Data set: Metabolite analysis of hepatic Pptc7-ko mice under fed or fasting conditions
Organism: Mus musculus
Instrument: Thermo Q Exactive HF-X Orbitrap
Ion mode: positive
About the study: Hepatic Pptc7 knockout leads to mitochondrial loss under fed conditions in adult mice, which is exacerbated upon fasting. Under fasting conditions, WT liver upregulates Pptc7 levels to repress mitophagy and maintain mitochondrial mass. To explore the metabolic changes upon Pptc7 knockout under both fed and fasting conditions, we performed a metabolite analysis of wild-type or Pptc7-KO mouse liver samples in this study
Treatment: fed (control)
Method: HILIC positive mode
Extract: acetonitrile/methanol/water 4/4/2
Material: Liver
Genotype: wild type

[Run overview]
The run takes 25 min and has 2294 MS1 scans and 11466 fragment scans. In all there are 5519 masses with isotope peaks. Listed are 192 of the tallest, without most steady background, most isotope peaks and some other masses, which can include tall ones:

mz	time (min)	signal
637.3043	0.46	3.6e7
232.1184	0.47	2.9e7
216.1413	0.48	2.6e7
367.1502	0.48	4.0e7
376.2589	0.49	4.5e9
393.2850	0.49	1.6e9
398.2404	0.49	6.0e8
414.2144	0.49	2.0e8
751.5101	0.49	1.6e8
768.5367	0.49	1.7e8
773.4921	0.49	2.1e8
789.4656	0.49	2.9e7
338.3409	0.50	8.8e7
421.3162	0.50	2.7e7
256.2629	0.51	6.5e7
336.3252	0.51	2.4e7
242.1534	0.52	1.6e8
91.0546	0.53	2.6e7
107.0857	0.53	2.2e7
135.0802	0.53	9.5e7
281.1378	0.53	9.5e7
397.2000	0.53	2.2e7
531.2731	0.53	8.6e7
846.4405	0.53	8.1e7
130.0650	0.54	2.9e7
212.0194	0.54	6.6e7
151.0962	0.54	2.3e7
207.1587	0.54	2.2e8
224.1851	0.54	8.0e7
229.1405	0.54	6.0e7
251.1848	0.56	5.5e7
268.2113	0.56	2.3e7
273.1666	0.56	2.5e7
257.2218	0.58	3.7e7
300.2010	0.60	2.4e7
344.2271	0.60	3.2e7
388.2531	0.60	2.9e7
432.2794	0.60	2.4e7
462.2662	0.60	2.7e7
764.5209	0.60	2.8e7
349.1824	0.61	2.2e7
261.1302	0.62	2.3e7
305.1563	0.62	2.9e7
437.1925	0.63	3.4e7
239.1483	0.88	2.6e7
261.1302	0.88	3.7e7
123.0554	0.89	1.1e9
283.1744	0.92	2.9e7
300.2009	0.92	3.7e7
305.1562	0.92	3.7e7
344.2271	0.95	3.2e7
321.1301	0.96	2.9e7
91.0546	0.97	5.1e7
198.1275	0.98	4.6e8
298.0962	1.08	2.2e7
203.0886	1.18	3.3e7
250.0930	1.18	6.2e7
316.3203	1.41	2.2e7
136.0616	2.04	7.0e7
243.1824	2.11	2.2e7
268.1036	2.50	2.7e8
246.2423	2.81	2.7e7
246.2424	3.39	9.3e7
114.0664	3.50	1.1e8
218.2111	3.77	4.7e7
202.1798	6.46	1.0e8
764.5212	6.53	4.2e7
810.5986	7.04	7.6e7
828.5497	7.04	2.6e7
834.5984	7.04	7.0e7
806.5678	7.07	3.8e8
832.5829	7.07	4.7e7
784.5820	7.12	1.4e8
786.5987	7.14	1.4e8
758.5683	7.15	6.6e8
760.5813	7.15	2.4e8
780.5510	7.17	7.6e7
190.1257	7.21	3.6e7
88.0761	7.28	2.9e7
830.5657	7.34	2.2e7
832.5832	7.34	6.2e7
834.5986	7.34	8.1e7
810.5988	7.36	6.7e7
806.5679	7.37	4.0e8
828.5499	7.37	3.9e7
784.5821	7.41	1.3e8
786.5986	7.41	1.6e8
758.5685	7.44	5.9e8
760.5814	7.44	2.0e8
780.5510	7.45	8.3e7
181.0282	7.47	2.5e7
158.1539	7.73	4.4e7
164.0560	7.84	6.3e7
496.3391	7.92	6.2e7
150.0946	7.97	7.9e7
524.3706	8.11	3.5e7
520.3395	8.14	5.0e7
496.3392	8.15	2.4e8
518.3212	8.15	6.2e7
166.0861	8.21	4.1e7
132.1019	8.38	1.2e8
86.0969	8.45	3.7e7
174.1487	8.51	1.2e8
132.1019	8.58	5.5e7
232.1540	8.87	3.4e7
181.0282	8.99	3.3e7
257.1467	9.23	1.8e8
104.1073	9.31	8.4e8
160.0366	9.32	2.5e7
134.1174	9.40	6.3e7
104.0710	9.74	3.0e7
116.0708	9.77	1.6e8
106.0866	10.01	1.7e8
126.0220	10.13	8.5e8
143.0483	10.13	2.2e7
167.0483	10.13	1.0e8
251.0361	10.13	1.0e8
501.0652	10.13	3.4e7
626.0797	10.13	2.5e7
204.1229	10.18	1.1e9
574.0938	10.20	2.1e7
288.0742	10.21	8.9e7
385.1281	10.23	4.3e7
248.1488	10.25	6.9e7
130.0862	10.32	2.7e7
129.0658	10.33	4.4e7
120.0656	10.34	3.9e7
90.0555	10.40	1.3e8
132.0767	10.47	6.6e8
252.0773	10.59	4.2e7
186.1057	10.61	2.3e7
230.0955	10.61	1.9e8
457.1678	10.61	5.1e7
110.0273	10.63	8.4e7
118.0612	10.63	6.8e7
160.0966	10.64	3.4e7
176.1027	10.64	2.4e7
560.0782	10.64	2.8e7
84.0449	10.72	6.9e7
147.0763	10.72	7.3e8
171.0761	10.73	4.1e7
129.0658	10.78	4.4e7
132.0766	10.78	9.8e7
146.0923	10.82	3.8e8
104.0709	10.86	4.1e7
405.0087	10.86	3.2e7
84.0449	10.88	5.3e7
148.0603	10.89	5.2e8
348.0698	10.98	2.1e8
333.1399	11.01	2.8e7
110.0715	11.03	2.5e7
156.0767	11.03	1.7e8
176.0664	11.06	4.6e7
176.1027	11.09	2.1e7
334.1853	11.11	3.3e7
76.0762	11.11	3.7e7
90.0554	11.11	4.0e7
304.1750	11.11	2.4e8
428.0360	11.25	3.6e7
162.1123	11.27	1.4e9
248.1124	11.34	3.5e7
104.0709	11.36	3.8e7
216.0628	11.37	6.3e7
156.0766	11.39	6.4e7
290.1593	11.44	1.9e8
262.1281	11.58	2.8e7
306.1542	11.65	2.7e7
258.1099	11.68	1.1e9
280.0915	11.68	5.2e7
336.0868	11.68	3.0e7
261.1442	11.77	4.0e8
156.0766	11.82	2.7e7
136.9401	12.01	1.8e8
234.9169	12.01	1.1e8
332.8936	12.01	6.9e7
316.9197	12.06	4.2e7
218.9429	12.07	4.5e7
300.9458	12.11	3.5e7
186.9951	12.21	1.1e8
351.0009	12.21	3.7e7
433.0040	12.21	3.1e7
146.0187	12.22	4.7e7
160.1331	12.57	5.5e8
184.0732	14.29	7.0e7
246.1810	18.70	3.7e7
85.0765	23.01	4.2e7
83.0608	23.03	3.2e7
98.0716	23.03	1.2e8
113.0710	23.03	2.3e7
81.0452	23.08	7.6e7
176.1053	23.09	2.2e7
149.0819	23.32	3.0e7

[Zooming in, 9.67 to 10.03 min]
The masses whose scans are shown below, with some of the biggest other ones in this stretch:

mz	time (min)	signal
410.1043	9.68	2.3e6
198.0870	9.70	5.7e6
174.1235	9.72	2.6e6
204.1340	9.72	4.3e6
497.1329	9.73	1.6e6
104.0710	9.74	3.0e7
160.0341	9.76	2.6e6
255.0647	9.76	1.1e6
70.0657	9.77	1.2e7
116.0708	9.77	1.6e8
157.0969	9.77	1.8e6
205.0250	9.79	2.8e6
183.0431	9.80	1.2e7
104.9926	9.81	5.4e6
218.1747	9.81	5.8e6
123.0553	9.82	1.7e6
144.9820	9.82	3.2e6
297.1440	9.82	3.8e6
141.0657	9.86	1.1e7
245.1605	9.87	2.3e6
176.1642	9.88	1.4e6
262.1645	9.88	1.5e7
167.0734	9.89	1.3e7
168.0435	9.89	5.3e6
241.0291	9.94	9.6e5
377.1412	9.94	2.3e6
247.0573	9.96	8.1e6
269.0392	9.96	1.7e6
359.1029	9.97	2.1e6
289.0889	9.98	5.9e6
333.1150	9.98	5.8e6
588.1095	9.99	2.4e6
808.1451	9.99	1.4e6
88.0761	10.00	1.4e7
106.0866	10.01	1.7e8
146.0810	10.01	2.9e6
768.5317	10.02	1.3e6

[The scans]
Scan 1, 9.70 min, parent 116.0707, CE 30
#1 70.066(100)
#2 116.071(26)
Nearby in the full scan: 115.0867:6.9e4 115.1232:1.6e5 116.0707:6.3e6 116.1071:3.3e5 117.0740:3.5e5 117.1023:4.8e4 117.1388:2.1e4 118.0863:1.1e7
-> [M+H]+ of C5H9NO2: Proline, O=C(O)C1CCCN1. A better scan would help confirm this. Confidence 0.90.
Peak formulas, by exact mass: 116.071 C5H10NO2+ (precursor); 70.066 C4H8N+ pyrrolinium (proline/pyrrolidine immonium)
Possible structures for C5H9NO2 [M+H]+ (probability): Proline, O=C(O)C1CCCN1 90%; other 10%

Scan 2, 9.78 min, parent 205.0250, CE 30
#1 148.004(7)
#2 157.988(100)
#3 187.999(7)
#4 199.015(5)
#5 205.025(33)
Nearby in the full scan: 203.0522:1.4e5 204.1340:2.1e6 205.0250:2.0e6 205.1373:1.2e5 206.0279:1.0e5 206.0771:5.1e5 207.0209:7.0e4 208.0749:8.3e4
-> Tentatively 2-[(2-aminoacetyl)amino]ethanesulfonic acid, NCC(=O)NCCS(=O)(=O)O (C4H10N2O4S, [M+Na]+). Confidence 0.70.
Peak formulas, by exact mass: 205.025 C4H10N2NaO4S+ (precursor); 187.999 C4H7NNaO4S+ (NH3 lost); 157.988 C3H5NNaO3S+ (CH5NO lost); 148.004 C2H7NNaO3S+ (C2H3NO lost)
Possible structures for C4H10N2O4S [M+Na]+ (probability): 2-[(2-aminoacetyl)amino]ethanesulfonic acid, NCC(=O)NCCS(=O)(=O)O 70%; other 30%

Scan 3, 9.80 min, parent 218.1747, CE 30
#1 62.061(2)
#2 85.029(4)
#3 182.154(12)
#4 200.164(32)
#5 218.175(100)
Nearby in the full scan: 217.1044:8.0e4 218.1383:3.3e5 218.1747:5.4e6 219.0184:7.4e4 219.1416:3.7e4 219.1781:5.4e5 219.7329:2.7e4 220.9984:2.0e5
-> Tentatively 9-(2-hydroxyethylamino)nonanoic acid, O=C(O)CCCCCCCCNCCO (C11H23NO3, [M+H]+). Confidence 0.55.
Peak formulas, by exact mass: 218.175 C11H24NO3+ (precursor); 200.164 C11H22NO2+ (H2O lost); 182.154 C11H20NO+ (2 H2O lost); 85.029 C4H5O2+; 62.061 C2H8NO+
Possible structures for C11H23NO3 [M+H]+ (probability): 9-(2-hydroxyethylamino)nonanoic acid, O=C(O)CCCCCCCCNCCO 55%; 8-(3-hydroxypropylamino)octanoic acid, O=C(O)CCCCCCCNCCCO 4%; 8-(2-hydroxyethylamino)nonanoic acid, CC(CCCCCCC(=O)O)NCCO 4%; other 37%

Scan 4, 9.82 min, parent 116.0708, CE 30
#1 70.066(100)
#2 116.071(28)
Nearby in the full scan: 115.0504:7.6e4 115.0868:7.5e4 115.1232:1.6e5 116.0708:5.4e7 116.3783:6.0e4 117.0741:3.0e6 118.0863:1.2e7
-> [M+H]+ of C5H9NO2: Proline, O=C(O)C1CCCN1. Confidence 0.90. Likely class: Carboxylic acids and derivatives. A better scan would help confirm this.
Peak formulas, by exact mass: 116.071 C5H10NO2+ (precursor); 70.066 C4H8N+ pyrrolinium (proline/pyrrolidine immonium)
Possible structures for C5H9NO2 [M+H]+ (probability): Proline, O=C(O)C1CCCN1 90%; other 10%

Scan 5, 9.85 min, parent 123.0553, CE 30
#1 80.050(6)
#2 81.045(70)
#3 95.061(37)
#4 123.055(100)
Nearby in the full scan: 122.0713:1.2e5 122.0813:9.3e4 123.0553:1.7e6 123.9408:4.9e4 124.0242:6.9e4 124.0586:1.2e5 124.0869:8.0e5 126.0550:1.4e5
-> [M+H-H2O]+ of C6H8N2O2, probably imidazole propionate, O=C(O)CCc1c[nH]cn1. Confidence 0.81. Likely class: Azoles.
Peak formulas, by exact mass: 123.055 C6H7N2O+ (precursor); 95.061 C5H7N2+ (CO lost); 81.045 C4H5N2+ (C2H2O lost); 80.050 C5H6N+ (HNCO lost)
Possible structures for C6H8N2O2 [M+H-H2O]+ (probability): imidazole propionate, O=C(O)CCc1c[nH]cn1 81%; other 19%

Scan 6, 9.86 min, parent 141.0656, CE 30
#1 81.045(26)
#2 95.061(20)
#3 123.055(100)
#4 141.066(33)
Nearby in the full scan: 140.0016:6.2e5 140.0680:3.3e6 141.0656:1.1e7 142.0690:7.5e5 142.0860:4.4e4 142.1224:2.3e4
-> Tentatively imidazole propionate, O=C(O)CCc1c[nH]cn1 (C6H8N2O2, [M+H]+). Confidence 0.53.
Peak formulas, by exact mass: 141.066 C6H9N2O2+ (precursor); 123.055 C6H7N2O+ (H2O lost); 95.061 C5H7N2+ (CH2O2 lost); 81.045 C4H5N2+ (C2H4O2 lost)
Possible structures for C6H8N2O2 [M+H]+ (probability): imidazole propionate, O=C(O)CCc1c[nH]cn1 53%; 2-(1,2-dihydropyrazin-2-yl)acetic acid, O=C(O)CC1C=NC=CN1 5%; other 42%

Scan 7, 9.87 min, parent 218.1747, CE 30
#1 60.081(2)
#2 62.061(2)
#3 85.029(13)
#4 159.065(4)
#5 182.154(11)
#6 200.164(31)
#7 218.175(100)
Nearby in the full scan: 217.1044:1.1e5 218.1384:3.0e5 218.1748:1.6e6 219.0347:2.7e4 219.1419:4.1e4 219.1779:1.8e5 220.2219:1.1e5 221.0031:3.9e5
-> Tentatively 9-(2-hydroxyethylamino)nonanoic acid, O=C(O)CCCCCCCCNCCO (C11H23NO3, [M+H]+). Confidence 0.55.
Peak formulas, by exact mass: 218.175 C11H24NO3+ (precursor); 200.164 C11H22NO2+ (H2O lost); 182.154 C11H20NO+ (2 H2O lost); 85.029 C4H5O2+; 62.061 C2H8NO+; 60.081 C3H10N+
Possible structures for C11H23NO3 [M+H]+ (probability): 9-(2-hydroxyethylamino)nonanoic acid, O=C(O)CCCCCCCCNCCO 55%; 8-(3-hydroxypropylamino)octanoic acid, O=C(O)CCCCCCCNCCCO 4%; 8-(2-hydroxyethylamino)nonanoic acid, CC(CCCCCCC(=O)O)NCCO 4%; other 37%

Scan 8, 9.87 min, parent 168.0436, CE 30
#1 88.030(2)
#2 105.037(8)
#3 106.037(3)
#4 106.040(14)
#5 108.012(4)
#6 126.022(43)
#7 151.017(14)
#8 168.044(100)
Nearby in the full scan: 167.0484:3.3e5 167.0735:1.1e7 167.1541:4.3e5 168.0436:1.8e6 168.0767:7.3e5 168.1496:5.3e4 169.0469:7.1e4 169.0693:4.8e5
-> [M+H]+ of C3H9N3O3S, probably 2-carbamimidamidoethanesulfonic acid, N=C(N)NCCS(=O)(=O)O. Confidence 0.79.
Peak formulas, by exact mass: 168.044 C3H10N3O3S+ (precursor); 151.017 C3H7N2O3S+ (NH3 lost); 126.022 C2H8NO3S+ (CH2N2 lost); 108.012 C2H6NO2S+ (CH4N2O lost)
Possible structures for C3H9N3O3S [M+H]+ (probability): 2-carbamimidamidoethanesulfonic acid, N=C(N)NCCS(=O)(=O)O 79%; other 21%

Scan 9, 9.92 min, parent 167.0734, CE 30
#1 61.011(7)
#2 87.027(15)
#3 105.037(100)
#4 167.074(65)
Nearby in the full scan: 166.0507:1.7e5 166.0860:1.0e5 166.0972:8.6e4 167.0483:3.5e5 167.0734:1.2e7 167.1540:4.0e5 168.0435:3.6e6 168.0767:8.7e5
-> [M+H]+ of C6H14O3S, probably 2-[2-(2-hydroxyethylsulfanyl)ethoxy]ethanol, OCCOCCSCCO. Confidence 0.71.
Peak formulas, by exact mass: 167.074 C6H15O3S+ (precursor); 105.037 C4H9OS+ from *CCSCCO; 87.027 C4H7S+; 61.011 C2H5S+
Possible structures for C6H14O3S [M+H]+ (probability): 2-[2-(2-hydroxyethylsulfanyl)ethoxy]ethanol, OCCOCCSCCO 71%; other 29%

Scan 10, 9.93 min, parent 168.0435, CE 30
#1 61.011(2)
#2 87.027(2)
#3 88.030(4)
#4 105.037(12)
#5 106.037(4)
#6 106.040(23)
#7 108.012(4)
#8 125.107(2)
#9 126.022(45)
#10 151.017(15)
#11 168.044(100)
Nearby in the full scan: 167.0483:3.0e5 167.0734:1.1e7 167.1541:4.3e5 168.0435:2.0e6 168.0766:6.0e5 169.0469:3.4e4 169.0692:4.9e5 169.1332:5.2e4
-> [M+H]+ of C3H9N3O3S, probably 2-carbamimidamidoethanesulfonic acid, N=C(N)NCCS(=O)(=O)O. Confidence 0.79. Likely class: Organic sulfonic acids and derivatives.
Peak formulas, by exact mass: 168.044 C3H10N3O3S+ (precursor); 151.017 C3H7N2O3S+ (NH3 lost); 126.022 C2H8NO3S+ (CH2N2 lost); 108.012 C2H6NO2S+ (CH4N2O lost); 61.011 C2H5S+
Possible structures for C3H9N3O3S [M+H]+ (probability): 2-carbamimidamidoethanesulfonic acid, N=C(N)NCCS(=O)(=O)O 79%; other 21%

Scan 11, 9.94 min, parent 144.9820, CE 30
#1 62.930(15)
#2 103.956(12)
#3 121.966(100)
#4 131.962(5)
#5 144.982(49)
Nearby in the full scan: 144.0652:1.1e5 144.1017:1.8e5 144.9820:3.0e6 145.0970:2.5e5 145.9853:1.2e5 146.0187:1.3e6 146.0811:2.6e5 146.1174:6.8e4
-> Likely inorganic or metal-containing ion. Confidence 0.80.

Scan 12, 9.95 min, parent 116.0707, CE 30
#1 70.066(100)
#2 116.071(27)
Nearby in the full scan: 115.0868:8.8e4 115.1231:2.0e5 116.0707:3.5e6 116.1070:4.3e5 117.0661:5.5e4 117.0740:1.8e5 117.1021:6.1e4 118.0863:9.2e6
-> [M+H]+ of C5H9NO2: Proline, O=C(O)C1CCCN1. A better scan would help confirm this. Confidence 0.90.
Peak formulas, by exact mass: 116.071 C5H10NO2+ (precursor); 70.066 C4H8N+ pyrrolinium (proline/pyrrolidine immonium)
Possible structures for C5H9NO2 [M+H]+ (probability): Proline, O=C(O)C1CCCN1 90%; other 10%

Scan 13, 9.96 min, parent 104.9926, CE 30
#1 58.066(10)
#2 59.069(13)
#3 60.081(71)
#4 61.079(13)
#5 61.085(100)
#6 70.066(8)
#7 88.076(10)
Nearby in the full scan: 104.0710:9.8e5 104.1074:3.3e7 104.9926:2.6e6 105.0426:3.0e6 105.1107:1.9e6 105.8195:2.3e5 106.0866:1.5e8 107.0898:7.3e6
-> No annotation. The spectrum may be mixed.

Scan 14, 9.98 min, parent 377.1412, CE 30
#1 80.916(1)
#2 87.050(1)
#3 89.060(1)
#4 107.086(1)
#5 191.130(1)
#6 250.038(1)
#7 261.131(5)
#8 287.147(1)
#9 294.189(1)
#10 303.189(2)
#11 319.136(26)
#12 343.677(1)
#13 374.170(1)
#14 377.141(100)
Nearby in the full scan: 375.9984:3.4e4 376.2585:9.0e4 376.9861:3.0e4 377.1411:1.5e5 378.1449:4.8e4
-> Tentative composition C14H26NaO10+. Confidence 0.74.
Peak formulas, by exact mass: 377.141 C14H26NaO10+ (precursor); 319.136 C12H24NaO8+ (C2H2O2 lost); 287.147 C12H24NaO6+ (C2H2O4 lost); 261.131 C10H22NaO6+

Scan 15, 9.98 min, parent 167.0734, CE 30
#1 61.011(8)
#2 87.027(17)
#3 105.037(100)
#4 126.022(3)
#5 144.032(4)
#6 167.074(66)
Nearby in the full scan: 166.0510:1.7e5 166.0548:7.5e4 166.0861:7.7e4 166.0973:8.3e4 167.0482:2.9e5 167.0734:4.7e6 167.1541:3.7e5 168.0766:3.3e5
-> [M+H]+ of C6H14O3S, probably 2-[2-(2-hydroxyethylsulfanyl)ethoxy]ethanol, OCCOCCSCCO. Confidence 0.71.
Peak formulas, by exact mass: 167.074 C6H15O3S+ (precursor); 105.037 C4H9OS+ from *CCSCCO; 87.027 C4H7S+; 61.011 C2H5S+
Possible structures for C6H14O3S [M+H]+ (probability): 2-[2-(2-hydroxyethylsulfanyl)ethoxy]ethanol, OCCOCCSCCO 71%; other 29%

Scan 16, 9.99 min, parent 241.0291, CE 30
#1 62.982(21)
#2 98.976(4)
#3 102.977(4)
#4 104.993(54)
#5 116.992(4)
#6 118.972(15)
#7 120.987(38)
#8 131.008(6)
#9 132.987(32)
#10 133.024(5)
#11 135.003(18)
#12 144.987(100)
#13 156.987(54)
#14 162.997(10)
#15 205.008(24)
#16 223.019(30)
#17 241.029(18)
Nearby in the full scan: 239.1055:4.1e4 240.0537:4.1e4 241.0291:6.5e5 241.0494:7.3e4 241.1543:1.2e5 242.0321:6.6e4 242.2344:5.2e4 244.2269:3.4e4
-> Precursor loses H2O to 223.019, 2 H2O to 205.008. Tentative formulas, best first: C7H14O5PS+ 0.22.

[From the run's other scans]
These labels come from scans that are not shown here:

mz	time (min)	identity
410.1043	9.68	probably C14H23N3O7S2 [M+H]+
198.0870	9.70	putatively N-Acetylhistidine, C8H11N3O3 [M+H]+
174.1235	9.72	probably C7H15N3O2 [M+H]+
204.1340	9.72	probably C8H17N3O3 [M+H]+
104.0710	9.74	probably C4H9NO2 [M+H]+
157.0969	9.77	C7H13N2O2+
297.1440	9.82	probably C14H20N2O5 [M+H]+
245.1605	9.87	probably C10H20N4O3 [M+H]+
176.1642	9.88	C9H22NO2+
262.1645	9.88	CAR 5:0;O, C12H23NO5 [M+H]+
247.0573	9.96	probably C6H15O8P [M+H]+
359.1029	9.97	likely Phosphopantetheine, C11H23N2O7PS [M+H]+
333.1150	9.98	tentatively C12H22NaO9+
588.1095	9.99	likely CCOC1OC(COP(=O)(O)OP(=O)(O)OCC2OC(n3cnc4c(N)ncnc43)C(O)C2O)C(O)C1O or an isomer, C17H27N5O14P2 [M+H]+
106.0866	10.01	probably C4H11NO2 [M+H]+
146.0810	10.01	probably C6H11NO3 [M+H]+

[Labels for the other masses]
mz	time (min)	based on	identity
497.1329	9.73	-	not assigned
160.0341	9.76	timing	probably [M+2Na-H]+ of the molecule that gives 116.0708 (likely Proline)
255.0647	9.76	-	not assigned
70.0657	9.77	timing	probably an in-source fragment of the molecule that gives 116.0708 (likely Proline)
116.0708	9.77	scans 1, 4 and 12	likely Proline, C5H9NO2 [M+H]+
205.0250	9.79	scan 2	tentatively 2-[(2-aminoacetyl)amino]ethanesulfonic acid, C4H10N2O4S [M+Na]+
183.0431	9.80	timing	probably [M+H]+ of the molecule that gives 205.0250 (tentatively 2-[(2-aminoacetyl)amino]ethanesulfonic acid)
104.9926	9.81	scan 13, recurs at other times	not assigned (perhaps background, or a peak's tail)
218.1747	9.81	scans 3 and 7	tentatively 9-(2-hydroxyethylamino)nonanoic acid, C11H23NO3 [M+H]+
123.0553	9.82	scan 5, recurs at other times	likely imidazole propionate, C6H8N2O2 [M+H-H2O]+ (perhaps background, or a peak's tail)
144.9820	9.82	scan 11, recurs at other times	probably an inorganic or metal-containing ion (perhaps background, or a peak's tail)
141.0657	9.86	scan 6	tentatively imidazole propionate, C6H8N2O2 [M+H]+
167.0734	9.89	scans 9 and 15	likely 2-[2-(2-hydroxyethylsulfanyl)ethoxy]ethanol, C6H14O3S [M+H]+, usually a lab contaminant
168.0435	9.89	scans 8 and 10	likely 2-carbamimidamidoethanesulfonic acid, C3H9N3O3S [M+H]+
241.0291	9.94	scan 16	not assigned
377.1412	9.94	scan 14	tentatively C14H26NaO10+
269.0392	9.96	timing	probably [M+Na]+ of the molecule that gives 247.0573 (C6H15O8P)
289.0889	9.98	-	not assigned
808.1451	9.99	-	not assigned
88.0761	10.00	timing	probably [M+H-H2O]+ of the molecule that gives 106.0866 (C4H11NO2)
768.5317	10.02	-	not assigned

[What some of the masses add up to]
- At 9.77 min, 3 masses probably come from one molecule, likely Proline (C5H9NO2): 116.0708 [M+H]+, 160.0341 [M+2Na-H]+ and 70.0657 fragment.
- At 9.79 min, 2 masses probably come from one molecule, tentatively 2-[(2-aminoacetyl)amino]ethanesulfonic acid (C4H10N2O4S): 205.0250 [M+Na]+ and 183.0431 [M+H]+.
- At 9.96 min, 2 masses probably come from one molecule, C6H15O8P: 247.0573 [M+H]+ and 269.0392 [M+Na]+.
- At 10.01 min, 2 masses probably come from one molecule, C4H11NO2: 106.0866 [M+H]+ and 88.0761 [M+H-H2O]+.